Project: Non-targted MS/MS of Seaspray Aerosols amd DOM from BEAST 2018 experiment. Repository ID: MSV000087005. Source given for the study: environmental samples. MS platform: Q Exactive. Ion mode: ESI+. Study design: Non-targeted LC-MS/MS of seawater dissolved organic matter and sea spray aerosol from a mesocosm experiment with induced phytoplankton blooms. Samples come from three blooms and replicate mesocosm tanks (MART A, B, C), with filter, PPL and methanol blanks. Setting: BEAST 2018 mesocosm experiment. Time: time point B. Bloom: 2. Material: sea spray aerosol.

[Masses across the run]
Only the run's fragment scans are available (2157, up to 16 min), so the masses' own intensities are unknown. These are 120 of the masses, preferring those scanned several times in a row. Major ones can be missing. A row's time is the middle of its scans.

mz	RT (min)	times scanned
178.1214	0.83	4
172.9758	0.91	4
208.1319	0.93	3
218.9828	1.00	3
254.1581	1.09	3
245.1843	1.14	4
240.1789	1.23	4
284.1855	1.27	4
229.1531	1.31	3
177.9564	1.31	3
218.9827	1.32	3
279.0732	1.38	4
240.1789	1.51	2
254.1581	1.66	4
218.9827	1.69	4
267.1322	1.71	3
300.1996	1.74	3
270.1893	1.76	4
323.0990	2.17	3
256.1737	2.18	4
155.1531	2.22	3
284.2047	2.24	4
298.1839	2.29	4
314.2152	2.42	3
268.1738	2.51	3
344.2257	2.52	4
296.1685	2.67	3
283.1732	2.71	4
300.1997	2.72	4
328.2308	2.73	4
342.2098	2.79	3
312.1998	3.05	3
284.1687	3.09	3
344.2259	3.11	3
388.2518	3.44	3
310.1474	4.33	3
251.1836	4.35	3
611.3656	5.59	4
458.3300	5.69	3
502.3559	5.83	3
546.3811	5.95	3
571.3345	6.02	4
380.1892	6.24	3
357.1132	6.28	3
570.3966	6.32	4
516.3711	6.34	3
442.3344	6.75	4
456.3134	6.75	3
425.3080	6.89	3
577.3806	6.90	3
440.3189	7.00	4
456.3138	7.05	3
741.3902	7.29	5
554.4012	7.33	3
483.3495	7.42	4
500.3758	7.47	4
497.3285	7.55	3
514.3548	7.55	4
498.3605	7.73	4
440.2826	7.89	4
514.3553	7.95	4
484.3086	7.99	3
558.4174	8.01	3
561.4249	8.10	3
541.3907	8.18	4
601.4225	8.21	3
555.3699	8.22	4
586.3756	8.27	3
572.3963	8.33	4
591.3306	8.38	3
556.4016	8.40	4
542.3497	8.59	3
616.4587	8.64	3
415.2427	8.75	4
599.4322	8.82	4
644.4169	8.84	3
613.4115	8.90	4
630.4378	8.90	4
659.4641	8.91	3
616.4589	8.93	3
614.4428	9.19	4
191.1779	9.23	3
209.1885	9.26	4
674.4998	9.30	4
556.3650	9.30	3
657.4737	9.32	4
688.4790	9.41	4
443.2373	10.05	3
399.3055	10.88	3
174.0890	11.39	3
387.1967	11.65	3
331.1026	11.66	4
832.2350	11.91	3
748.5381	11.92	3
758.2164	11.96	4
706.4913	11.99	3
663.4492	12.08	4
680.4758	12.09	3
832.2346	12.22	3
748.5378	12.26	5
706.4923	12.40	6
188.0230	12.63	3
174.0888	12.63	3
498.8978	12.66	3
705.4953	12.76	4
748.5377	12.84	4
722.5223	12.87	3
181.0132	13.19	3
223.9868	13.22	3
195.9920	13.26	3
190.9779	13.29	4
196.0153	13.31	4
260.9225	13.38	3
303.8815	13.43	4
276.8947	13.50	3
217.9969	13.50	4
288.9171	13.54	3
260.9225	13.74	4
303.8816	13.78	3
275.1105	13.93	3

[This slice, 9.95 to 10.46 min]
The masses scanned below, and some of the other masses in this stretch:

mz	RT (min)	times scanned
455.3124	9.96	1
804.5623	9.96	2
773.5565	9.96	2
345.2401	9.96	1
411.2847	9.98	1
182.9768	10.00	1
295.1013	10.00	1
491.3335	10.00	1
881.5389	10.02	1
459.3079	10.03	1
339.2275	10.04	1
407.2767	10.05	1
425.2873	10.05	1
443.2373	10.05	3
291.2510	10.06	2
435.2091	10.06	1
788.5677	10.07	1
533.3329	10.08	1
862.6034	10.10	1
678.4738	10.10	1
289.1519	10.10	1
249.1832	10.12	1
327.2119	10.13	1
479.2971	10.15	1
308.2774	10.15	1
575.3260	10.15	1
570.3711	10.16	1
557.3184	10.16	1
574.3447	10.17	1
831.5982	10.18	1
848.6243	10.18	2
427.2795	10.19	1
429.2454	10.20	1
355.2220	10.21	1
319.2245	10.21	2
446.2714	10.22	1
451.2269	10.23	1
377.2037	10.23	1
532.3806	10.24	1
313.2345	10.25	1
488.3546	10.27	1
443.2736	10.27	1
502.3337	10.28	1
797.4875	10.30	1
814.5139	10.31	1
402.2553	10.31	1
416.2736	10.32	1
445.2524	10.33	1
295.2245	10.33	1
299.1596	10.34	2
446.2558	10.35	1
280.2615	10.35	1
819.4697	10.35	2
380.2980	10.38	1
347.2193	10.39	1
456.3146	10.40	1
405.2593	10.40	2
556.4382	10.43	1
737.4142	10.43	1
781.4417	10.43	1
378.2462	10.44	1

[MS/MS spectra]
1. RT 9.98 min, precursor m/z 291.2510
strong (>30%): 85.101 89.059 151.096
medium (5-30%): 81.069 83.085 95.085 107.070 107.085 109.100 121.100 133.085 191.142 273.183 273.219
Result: C16H35O4+; most likely C16H34O4 as [M+H]+. No structure assigned. Likely class: Organooxygen compounds.
Annotated peaks: 151.096 C6H15O4+ (loss of C10H20) | 121.100 C9H13+ | 109.100 C8H13+ | 107.085 C8H11+ | 107.070 C4H11O3+ (loss of C12H24O) | 95.085 C7H11+ | 85.101 C6H13+ | 83.085 C6H11+ | 81.069 C6H9+

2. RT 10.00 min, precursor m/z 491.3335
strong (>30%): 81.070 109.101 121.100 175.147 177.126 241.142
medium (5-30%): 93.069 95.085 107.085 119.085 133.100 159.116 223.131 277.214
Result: The ion is C29H47O6+.
Annotated peaks: 277.214 C18H29O2+ | 241.142 C13H21O4+ | 223.131 C13H19O3+ | 177.126 C12H17O+ | 175.147 C13H19+ | 159.116 C12H15+ | 133.100 C10H13+ | 121.100 C9H13+ | 119.085 C9H11+ | 109.101 C8H13+ | 107.085 C8H11+ | 95.085 C7H11+ | 93.069 C7H9+ | 81.070 C6H9+

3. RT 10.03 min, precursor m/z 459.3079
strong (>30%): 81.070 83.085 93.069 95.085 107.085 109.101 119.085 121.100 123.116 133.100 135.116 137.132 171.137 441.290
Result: The ion is C28H43O5+.
Annotated peaks: 171.137 C10H19O2+ | 137.132 C10H17+ | 135.116 C10H15+ | 133.100 C10H13+ | 123.116 C9H15+ | 121.100 C9H13+ | 119.085 C9H11+ | 109.101 C8H13+ | 107.085 C8H11+ | 95.085 C7H11+ | 93.069 C7H9+ | 83.085 C6H11+ | 81.070 C6H9+

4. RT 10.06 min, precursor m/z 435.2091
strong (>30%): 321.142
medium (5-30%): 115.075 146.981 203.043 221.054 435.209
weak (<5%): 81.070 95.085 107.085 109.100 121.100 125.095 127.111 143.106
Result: C18H37NaO8P+; most likely C18H37O8P as [M+Na]+. No structure assigned. Likely class: Organic phosphoric acids and derivatives.
Chance of each structure for C18H37O8P [M+Na]+: bis(2-butoxyethyl) 2-(4-oxobutoxy)ethyl phosphate, CCCCOCCOP(=O)(OCCOCCCC)OCCOCCCC=O, p=0.11 | CCCCOCCOP(=O)(OCCOCCCC)OCCOC(=O)CCC (in silico), p=0.08 | CCCCOCCOP(=O)(OCCOCCCC)OCCOC(=O)C(C)C (in silico), p=0.03 | other, p=0.78
Annotated peaks: 435.209 C18H37NaO8P+ precursor | 321.142 C12H27NaO6P+ (loss of C6H10O2) | 221.054 C6H15NaO5P+ | 203.043 C6H13NaO4P+ | 146.981 C2H5NaO4P+ | 125.095 C8H13O+ | 115.075 C6H11O2+ | 109.100 C8H13+ | 107.085 C8H11+ | 95.085 C7H11+

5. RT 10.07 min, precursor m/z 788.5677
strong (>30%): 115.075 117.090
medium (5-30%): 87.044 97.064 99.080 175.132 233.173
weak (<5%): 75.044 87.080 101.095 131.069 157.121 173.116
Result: Best ion formula, uncertain: C39H82NO14+.
Chance of each structure for C39H78O14 [M+NH4]+: CC(O)COC(C)COC(C)COC(C)COC(C)COC(C)COC(C)COC(C)COC(C)COC(C)COC(C)COC(C)COCC1CO1 (in silico), p=0.16 | other, p=0.84
Annotated peaks: 233.173 C12H25O4+ | 175.132 C9H19O3+ | 117.090 C6H13O2+ | 115.075 C6H11O2+ | 99.080 C6H11O+ | 97.064 C6H9O+ | 87.044 C4H7O2+

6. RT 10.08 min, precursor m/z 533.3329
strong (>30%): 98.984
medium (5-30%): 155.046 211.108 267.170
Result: The ion is C24H55O8P2+. Likely class: Organic phosphoric acids and derivatives.
Annotated peaks: 267.170 C12H28O4P+ | 211.108 C8H20O4P+ | 155.046 C4H12O4P+ | 98.984 H4O4P+

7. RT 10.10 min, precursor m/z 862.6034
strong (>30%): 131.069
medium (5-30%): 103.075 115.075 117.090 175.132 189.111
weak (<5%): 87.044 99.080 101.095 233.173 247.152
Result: Best ion formula, uncertain: C42H88NO16+.
Chance of each structure for C42H84O16 [M+NH4]+: CC(O)COC(C)COC(C)COC(C)COC(C)COC(C)COC(C)COC(C)COC(C)COC(C)COC(C)COC(C)COC(C)COC(C)C(=O)O (in silico), p=0.08 | CC(O)COC(C)COC(C)COC(C)COC(C)COC(C)COC(C)COC(C)COC(C)COC(C)COC(C)COC(C)COC(C)COCCC(=O)O, p=0.05 | other, p=0.87
Annotated peaks: 189.111 C9H17O4+ | 175.132 C9H19O3+ | 131.069 C6H11O3+ | 117.090 C6H13O2+ | 115.075 C6H11O2+ | 103.075 C5H11O2+

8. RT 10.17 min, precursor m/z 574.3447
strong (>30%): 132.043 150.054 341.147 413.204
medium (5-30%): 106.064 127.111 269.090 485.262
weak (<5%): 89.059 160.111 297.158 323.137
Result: The ion is C31H48N3O7+. Another ion of the same compound would help confirm this.
Annotated peaks: 485.262 C27H37N2O6+ (loss of C4H11NO) | 413.204 C23H29N2O5+ (loss of C8H19NO2) | 341.147 C19H21N2O4+ | 269.090 C15H13N2O3+ | 150.054 C8H8NO2+ | 132.043 C8H6NO+ | 127.111 C8H15O+ | 106.064 C7H8N+

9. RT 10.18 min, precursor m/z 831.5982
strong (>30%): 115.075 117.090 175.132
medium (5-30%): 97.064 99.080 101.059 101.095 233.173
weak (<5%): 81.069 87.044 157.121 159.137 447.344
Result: [M+H]+ of C42H86O15, probably CC(O)COC(C)COC(C)COC(C)COC(C)COC(C)COC(C)COC(C)COC(C)COC(C)COC(C)COC(C)COC(C)COC(C)CO. Likely class: Organooxygen compounds.
Chance of each structure for C42H86O15 [M+H]+: CC(O)COC(C)COC(C)COC(C)COC(C)COC(C)COC(C)COC(C)COC(C)COC(C)COC(C)COC(C)COC(C)COC(C)CO, p=0.74 | OCCCOCCCOCCCOCCCOCCCOCCCOCCCOCCCOCCCOCCCOCCCOCCCOCCCOCCCO, p=0.03 | other, p=0.23
Annotated peaks: 233.173 C12H25O4+ | 175.132 C9H19O3+ | 157.121 C9H17O2+ | 117.090 C6H13O2+ | 115.075 C6H11O2+ | 101.095 C6H13O+ | 101.059 C5H9O2+ | 99.080 C6H11O+ | 97.064 C6H9O+ | 87.044 C4H7O2+

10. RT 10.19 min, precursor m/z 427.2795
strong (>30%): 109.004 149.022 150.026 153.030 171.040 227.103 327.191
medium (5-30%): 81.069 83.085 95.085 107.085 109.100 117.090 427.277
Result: Best ion formula, uncertain: C27H39O4+. A better scan would help confirm this. Some main peaks are unassigned, so the spectrum may be mixed.

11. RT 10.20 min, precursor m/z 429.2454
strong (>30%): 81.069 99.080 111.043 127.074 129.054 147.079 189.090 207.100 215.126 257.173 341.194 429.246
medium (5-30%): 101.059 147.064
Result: Best ion formula, uncertain: C22H37O8+.
Annotated peaks: 429.246 C22H37O8+ precursor | 341.194 C18H29O6+ (loss of C4H8O2) | 257.173 C14H25O4+ (loss of C8H12O4) | 215.126 C11H19O4+ | 207.100 C12H15O3+ | 189.090 C12H13O2+ | 147.079 C10H11O+ | 147.064 C6H11O4+ | 129.054 C6H9O3+ | 127.074 C7H11O2+ | 111.043 C6H7O2+ | 101.059 C5H9O2+ | 99.080 C6H11O+ | 81.069 C6H9+

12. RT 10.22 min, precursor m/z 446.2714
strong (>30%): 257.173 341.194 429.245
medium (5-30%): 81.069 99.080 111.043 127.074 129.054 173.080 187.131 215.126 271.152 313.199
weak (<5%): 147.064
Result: C22H40NO8+; most likely C22H36O8 as [M+NH4]+. No structure assigned. Likely class: Carboxylic acids and derivatives.
Annotated peaks: 429.245 C22H37O8+ (loss of NH3) | 341.194 C18H29O6+ (loss of C4H11NO2) | 313.199 C17H29O5+ (loss of C5H11NO3) | 271.152 C14H23O5+ (loss of C8H17NO3) | 257.173 C14H25O4+ (loss of C8H15NO4) | 215.126 C11H19O4+ | 187.131 C10H19O3+ | 173.080 C8H13O4+ | 147.064 C6H11O4+ | 129.054 C6H9O3+ | 127.074 C7H11O2+ | 111.043 C6H7O2+ | 99.080 C6H11O+ | 81.069 C6H9+

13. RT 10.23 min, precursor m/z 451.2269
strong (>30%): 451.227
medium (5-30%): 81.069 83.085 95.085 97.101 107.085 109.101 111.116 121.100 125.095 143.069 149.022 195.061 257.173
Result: Elutes with scan 12, and together they fit one molecule, C22H36O8, as [M+NH4]+ there and [M+Na]+ here. The ion is then C22H36NaO8+.
Annotated peaks: 451.227 C22H36NaO8+ precursor | 257.173 C14H25O4+ (loss of C8H11NaO4) | 195.061 C8H12NaO4+ | 149.022 C8H5O3+ | 143.069 C7H11O3+ | 125.095 C8H13O+ | 121.100 C9H13+ | 111.116 C8H15+ | 109.101 C8H13+ | 107.085 C8H11+ | 97.101 C7H13+ | 95.085 C7H11+ | 83.085 C6H11+ | 81.069 C6H9+

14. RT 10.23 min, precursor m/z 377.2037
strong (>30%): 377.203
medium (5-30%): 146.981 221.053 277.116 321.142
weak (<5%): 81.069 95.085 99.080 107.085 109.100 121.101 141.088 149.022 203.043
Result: C16H35NaO6P+; most likely C16H35O6P as [M+Na]+. No structure assigned.
Chance of each structure for C16H35O6P [M+Na]+: CCCCOCCOP(=O)(OCCCC)OCCOCCCC (in silico), p=0.22 | other, p=0.78
Annotated peaks: 377.203 C16H35NaO6P+ precursor | 321.142 C12H27NaO6P+ (loss of C4H8) | 277.116 C10H23NaO5P+ (loss of C6H12O) | 221.053 C6H15NaO5P+ (loss of C10H20O) | 203.043 C6H13NaO4P+ (loss of C10H22O2) | 146.981 C2H5NaO4P+ | 141.088 C6H14NaO2+ | 121.101 C9H13+ | 109.100 C8H13+ | 107.085 C8H11+ | 99.080 C6H11O+ | 95.085 C7H11+ | 81.069 C6H9+

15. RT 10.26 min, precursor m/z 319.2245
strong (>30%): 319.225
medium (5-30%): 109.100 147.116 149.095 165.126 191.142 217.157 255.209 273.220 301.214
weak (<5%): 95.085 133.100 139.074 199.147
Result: C20H31O3+; most likely C20H30O3 as [M+H]+. No structure assigned.
Annotated peaks: 319.225 C20H31O3+ precursor | 301.214 C20H29O2+ (loss of H2O) | 273.220 C19H29O+ (loss of CH2O2) | 255.209 C19H27+ (loss of CH2O2 + H2O) | 217.157 C15H21O+ (loss of C5H10O2) | 199.147 C15H19+ (loss of C5H12O3) | 191.142 C13H19O+ (loss of C7H12O2) | 165.126 C11H17O+ (loss of C9H14O2) | 149.095 C10H13O+ (loss of C10H18O2) | 147.116 C11H15+ (loss of C9H16O3) | 139.074 C8H11O2+ (loss of C12H20O) | 133.100 C10H13+ (loss of C10H18O3) | 109.100 C8H13+ | 95.085 C7H11+

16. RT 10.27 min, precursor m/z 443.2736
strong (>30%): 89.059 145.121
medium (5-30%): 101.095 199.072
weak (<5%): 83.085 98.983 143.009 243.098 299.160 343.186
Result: C20H44O8P+; most likely C20H43O8P as [M+H]+. No structure assigned. Likely class: Organic phosphoric acids and derivatives.
Chance of each structure for C20H43O8P [M+H]+: CCCCOCCOCCOP(=O)(OCCOCCCC)OCCOCCCC (in silico), p=0.09 | CCCCOCCOCCOP(=O)(OCCCC)OCCOCCOCCCC (in silico), p=0.08 | other, p=0.83
Annotated peaks: 199.072 C6H16O5P+ | 145.121 C8H17O2+ | 101.095 C6H13O+ | 89.059 C4H9O2+ | 83.085 C6H11+

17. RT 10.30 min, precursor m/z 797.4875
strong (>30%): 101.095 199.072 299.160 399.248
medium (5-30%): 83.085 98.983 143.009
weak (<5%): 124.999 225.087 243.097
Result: The ion is C36H79O14P2+.
Annotated peaks: 399.248 C18H40O7P+ | 299.160 C12H28O6P+ | 199.072 C6H16O5P+ | 143.009 C2H8O5P+ | 101.095 C6H13O+ | 98.983 H4O4P+ | 83.085 C6H11+

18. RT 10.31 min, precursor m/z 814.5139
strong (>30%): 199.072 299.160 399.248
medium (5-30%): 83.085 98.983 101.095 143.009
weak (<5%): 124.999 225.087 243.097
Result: [2M+NH4]+ of C18H39O7P, probably Tri(butoxyethyl)phosphate, CCCCOCCOP(=O)(OCCOCCCC)OCCOCCCC. Another ion of the same compound would help confirm this.
Annotated peaks: 399.248 C18H40O7P+ | 299.160 C12H28O6P+ (*OP(=O)(OCCOCCCC)OCCOCCCC) | 199.072 C6H16O5P+ | 143.009 C2H8O5P+ | 101.095 C6H13O+ (*CCOCCCC) | 98.983 H4O4P+ | 83.085 C6H11+

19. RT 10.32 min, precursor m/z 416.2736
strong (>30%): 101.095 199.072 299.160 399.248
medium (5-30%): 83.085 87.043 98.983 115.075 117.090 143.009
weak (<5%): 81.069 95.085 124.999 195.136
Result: Comes out with scan 18, and together they fit one molecule, C18H39O7P, as [2M+NH4]+ there and [M+NH4]+ here. [M+NH4]+ of C18H39O7P, probably Tri(butoxyethyl)phosphate, CCCCOCCOP(=O)(OCCOCCCC)OCCOCCCC. Likely class: Organic phosphoric acids and derivatives.
Chance of each structure for C18H39O7P [M+NH4]+: Tri(butoxyethyl)phosphate, CCCCOCCOP(=O)(OCCOCCCC)OCCOCCCC, p=0.77 | tris[2-(2-methylpropoxy)ethyl] phosphate, CC(C)COCCOP(=O)(OCCOCC(C)C)OCCOCC(C)C, p=0.08 | other, p=0.15
Annotated peaks: 399.248 C18H40O7P+ (loss of NH3) | 299.160 C12H28O6P+ (*OP(=O)(OCCOCCCC)OCCOCCCC) | 199.072 C6H16O5P+ | 195.136 C12H19O2+ | 143.009 C2H8O5P+ | 124.999 C2H6O4P+ | 117.090 C6H13O2+ (*OCCOCCCC) | 115.075 C6H11O2+ | 101.095 C6H13O+ (*CCOCCCC) | 98.983 H4O4P+ | 95.085 C7H11+ | 87.043 C4H7O2+ | 83.085 C6H11+ | 81.069 C6H9+

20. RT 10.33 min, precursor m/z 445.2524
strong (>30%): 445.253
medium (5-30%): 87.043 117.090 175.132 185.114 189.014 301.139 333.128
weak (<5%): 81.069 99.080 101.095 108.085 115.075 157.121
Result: C24H38NaO6+; most likely C24H38O6 as [M+Na]+. No structure assigned. A better scan would help confirm this.
Annotated peaks: 445.253 C24H38NaO6+ precursor | 333.128 C16H22NaO6+ (loss of C8H16) | 301.139 C16H22NaO4+ (loss of C8H16O2) | 189.014 C8H6NaO4+ | 185.114 C8H18NaO3+ | 175.132 C9H19O3+ | 157.121 C9H17O2+ | 117.090 C6H13O2+ | 115.075 C6H11O2+ | 101.095 C6H13O+ | 99.080 C6H11O+ | 87.043 C4H7O2+ | 81.069 C6H9+

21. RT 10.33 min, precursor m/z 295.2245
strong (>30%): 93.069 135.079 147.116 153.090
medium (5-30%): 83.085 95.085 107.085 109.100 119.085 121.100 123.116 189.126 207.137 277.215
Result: The ion is C18H31O3+.
Annotated peaks: 277.215 C18H29O2+ (loss of H2O) | 207.137 C13H19O2+ (loss of C5H12O) | 153.090 C9H13O2+ (loss of C9H18O) | 147.116 C11H15+ (loss of C7H16O3) | 135.079 C9H11O+ (loss of C9H20O2) | 123.116 C9H15+ (loss of C9H16O3) | 121.100 C9H13+ (loss of C9H18O3) | 119.085 C9H11+ (loss of C9H20O3) | 109.100 C8H13+ (loss of C10H18O3) | 107.085 C8H11+ (loss of C10H20O3) | 95.085 C7H11+ | 93.069 C7H9+ | 83.085 C6H11+

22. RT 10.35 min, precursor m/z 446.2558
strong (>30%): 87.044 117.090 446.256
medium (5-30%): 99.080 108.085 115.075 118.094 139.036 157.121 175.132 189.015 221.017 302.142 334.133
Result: Small ions: 157.121 C9H17O2+, 117.090 C6H13O2+, 115.075 C6H11O2+, 99.080 C6H11O+, 87.044 C4H7O2+.

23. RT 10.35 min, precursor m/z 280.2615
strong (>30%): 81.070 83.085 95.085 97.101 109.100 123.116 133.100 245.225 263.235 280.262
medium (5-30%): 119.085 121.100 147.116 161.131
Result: The ion is C18H34NO+. Likely class: Fatty Acyls.
Annotated peaks: 280.262 C18H34NO+ precursor | 263.235 C18H31O+ (loss of NH3) | 245.225 C18H29+ (loss of H2O + NH3) | 147.116 C11H15+ | 133.100 C10H13+ | 123.116 C9H15+ (loss of C9H19NO) | 121.100 C9H13+ (loss of C9H21NO) | 119.085 C9H11+ | 109.100 C8H13+ (loss of C10H21NO) | 97.101 C7H13+ (loss of C11H21NO) | 95.085 C7H11+ (loss of C11H23NO) | 83.085 C6H11+ (loss of C12H23NO) | 81.070 C6H9+ (loss of C12H25NO)

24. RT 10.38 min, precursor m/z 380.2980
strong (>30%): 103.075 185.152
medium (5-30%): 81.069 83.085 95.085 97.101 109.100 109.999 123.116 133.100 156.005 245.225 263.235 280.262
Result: The ion is C19H42NO6+.
Annotated peaks: 280.262 C18H34NO+ | 263.235 C18H31O+ | 245.225 C18H29+ | 185.152 C11H21O2+ | 133.100 C10H13+ | 123.116 C9H15+ | 109.100 C8H13+ | 103.075 C5H11O2+ | 97.101 C7H13+ | 95.085 C7H11+ | 83.085 C6H11+ | 81.069 C6H9+

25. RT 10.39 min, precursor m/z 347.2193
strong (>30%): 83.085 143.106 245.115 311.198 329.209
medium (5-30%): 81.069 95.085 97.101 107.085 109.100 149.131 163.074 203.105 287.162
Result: The ion is C21H31O4+.
Annotated peaks: 329.209 C21H29O3+ (loss of H2O) | 311.198 C21H27O2+ (loss of 2 H2O) | 287.162 C18H23O3+ (loss of C3H8O) | 245.115 C15H17O3+ (loss of C6H14O) | 203.105 C13H15O2+ (loss of C8H16O2) | 163.074 C10H11O2+ (loss of C11H20O2) | 149.131 C11H17+ (loss of C10H14O4) | 143.106 C8H15O2+ | 109.100 C8H13+ | 107.085 C8H11+ | 97.101 C7H13+ | 95.085 C7H11+ | 83.085 C6H11+ | 81.069 C6H9+

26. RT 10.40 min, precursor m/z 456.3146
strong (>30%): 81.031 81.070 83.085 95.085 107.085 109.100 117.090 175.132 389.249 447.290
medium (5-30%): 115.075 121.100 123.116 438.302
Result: Small ions: 123.116 C9H15+, 121.100 C9H13+, 117.090 C6H13O2+, 115.075 C6H11O2+, 109.100 C8H13+, 107.085 C8H11+, 95.085 C7H11+, 83.085 C6H11+, 81.070 C6H9+.

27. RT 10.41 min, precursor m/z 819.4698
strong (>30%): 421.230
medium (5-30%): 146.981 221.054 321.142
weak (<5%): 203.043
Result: Comes out with scan 18, and the two masses fit one molecule, C18H39O7P, as [2M+NH4]+ there and [2M+Na]+ here. So this ion is probably C36H78NaO14P2+.
Annotated peaks: 421.230 C18H39NaO7P+ | 321.142 C12H27NaO6P+ | 221.054 C6H15NaO5P+

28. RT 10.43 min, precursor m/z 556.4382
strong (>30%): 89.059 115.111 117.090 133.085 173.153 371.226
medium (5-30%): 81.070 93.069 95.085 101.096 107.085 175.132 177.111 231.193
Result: C28H62NO9+; most likely C28H58O9 as [M+NH4]+. No structure assigned. Likely class: Organooxygen compounds.
Annotated peaks: 371.226 C16H35O9+ (loss of C12H27N) | 231.193 C13H27O3+ | 177.111 C8H17O4+ | 175.132 C9H19O3+ | 173.153 C10H21O2+ | 133.085 C6H13O3+ | 117.090 C6H13O2+ | 115.111 C7H15O+ | 107.085 C8H11+ | 101.096 C6H13O+ | 95.085 C7H11+ | 93.069 C7H9+ | 89.059 C4H9O2+ | 81.070 C6H9+

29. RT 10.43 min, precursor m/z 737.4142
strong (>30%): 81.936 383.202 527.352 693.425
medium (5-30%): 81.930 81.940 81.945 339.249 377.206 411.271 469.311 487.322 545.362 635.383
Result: Precursor loses CO2 to 693.425.

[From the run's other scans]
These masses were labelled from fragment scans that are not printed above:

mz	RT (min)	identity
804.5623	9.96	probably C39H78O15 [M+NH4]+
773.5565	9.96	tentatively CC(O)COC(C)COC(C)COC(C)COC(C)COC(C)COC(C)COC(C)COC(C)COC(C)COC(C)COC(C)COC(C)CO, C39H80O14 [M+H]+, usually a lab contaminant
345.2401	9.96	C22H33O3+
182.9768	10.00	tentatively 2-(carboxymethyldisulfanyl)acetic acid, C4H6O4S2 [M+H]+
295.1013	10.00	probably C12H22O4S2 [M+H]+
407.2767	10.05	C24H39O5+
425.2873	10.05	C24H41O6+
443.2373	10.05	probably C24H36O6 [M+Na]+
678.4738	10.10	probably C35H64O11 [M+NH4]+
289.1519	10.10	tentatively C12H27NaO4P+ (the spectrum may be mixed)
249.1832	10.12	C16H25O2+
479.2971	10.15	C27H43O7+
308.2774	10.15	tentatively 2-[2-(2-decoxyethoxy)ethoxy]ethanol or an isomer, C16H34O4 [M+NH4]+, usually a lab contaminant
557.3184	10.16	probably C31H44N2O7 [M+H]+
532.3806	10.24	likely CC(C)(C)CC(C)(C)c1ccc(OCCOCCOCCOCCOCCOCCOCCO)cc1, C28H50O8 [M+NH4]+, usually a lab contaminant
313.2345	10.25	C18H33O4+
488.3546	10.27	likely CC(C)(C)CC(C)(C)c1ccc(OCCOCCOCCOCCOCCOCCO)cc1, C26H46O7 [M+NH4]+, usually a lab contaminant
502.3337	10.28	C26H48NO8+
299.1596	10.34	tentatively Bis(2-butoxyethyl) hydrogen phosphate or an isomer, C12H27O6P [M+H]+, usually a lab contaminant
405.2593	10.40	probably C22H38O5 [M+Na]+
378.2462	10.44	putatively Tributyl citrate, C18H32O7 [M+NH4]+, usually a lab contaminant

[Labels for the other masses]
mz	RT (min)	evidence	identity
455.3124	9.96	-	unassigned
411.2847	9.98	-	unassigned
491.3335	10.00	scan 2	C29H47O6+
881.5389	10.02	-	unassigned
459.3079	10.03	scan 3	C28H43O5+
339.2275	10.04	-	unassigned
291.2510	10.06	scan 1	probably C16H34O4 [M+H]+
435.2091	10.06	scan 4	probably C18H37O8P [M+Na]+
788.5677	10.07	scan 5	tentatively C39H82NO14+
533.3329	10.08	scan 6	C24H55O8P2+
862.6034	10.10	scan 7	tentatively C42H88NO16+
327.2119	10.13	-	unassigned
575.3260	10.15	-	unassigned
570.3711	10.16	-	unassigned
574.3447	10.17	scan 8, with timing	probably [M+NH4]+ of the molecule that gives 557.3184 (C31H44N2O7)
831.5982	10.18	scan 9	likely CC(O)COC(C)COC(C)COC(C)COC(C)COC(C)COC(C)COC(C)COC(C)COC(C)COC(C)COC(C)COC(C)COC(C)CO, C42H86O15 [M+H]+, usually a lab contaminant
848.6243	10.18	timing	probably [M+NH4]+ of the molecule that gives 831.5982 (C42H86O15), usually a lab contaminant
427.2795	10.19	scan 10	tentatively C27H39O4+ (the spectrum may be mixed)
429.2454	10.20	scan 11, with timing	probably [M+H]+ of the molecule that gives 446.2714 (C22H36O8)
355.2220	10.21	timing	probably [M+H]+ of the molecule that gives 377.2037 (C16H35O6P)
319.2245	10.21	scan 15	probably C20H30O3 [M+H]+
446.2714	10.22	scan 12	probably C22H36O8 [M+NH4]+
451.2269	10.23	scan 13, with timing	probably [M+Na]+ of the molecule that gives 446.2714 (C22H36O8)
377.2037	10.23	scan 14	probably C16H35O6P [M+Na]+
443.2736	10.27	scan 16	probably C20H43O8P [M+H]+
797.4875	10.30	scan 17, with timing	probably [2M+H]+ of the molecule that gives 416.2736 (likely Tri(butoxyethyl)phosphate), usually a lab contaminant
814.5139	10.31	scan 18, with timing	probably [2M+NH4]+ of the molecule that gives 416.2736 (likely Tri(butoxyethyl)phosphate), usually a lab contaminant
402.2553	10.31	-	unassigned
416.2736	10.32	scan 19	likely Tri(butoxyethyl)phosphate, C18H39O7P [M+NH4]+, usually a lab contaminant
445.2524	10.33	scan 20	probably C24H38O6 [M+Na]+
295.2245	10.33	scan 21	C18H31O3+
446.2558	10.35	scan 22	unassigned
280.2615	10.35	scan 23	C18H34NO+
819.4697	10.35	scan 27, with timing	probably [2M+Na]+ of the molecule that gives 416.2736 (likely Tri(butoxyethyl)phosphate), usually a lab contaminant
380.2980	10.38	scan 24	C19H42NO6+
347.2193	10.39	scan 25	C21H31O4+
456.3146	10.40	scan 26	unassigned
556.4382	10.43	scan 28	probably C28H58O9 [M+NH4]+
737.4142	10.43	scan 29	unassigned
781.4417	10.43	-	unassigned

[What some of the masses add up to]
- At 10.16 min, 2 masses probably come from one molecule, C31H44N2O7: 557.3184 [M+H]+ and 574.3447 [M+NH4]+.
- At 10.18 min, 2 masses probably come from one molecule, likely CC(O)COC(C)COC(C)COC(C)COC(C)COC(C)COC(C)COC(C)COC(C)COC(C)COC(C)COC(C)COC(C)COC(C)CO (C42H86O15), usually a lab contaminant: 831.5982 [M+H]+ and 848.6243 [M+NH4]+.
- At 10.22 min, 3 masses probably come from one molecule, C22H36O8: 446.2714 [M+NH4]+, 429.2454 [M+H]+ and 451.2269 [M+Na]+.
- At 10.23 min, 2 masses probably come from one molecule, C16H35O6P: 377.2037 [M+Na]+ and 355.2220 [M+H]+.
- At 10.32 min, 4 masses probably come from one molecule, likely Tri(butoxyethyl)phosphate (C18H39O7P), usually a lab contaminant: 416.2736 [M+NH4]+, 797.4875 [2M+H]+, 819.4697 [2M+Na]+ and 814.5139 [2M+NH4]+.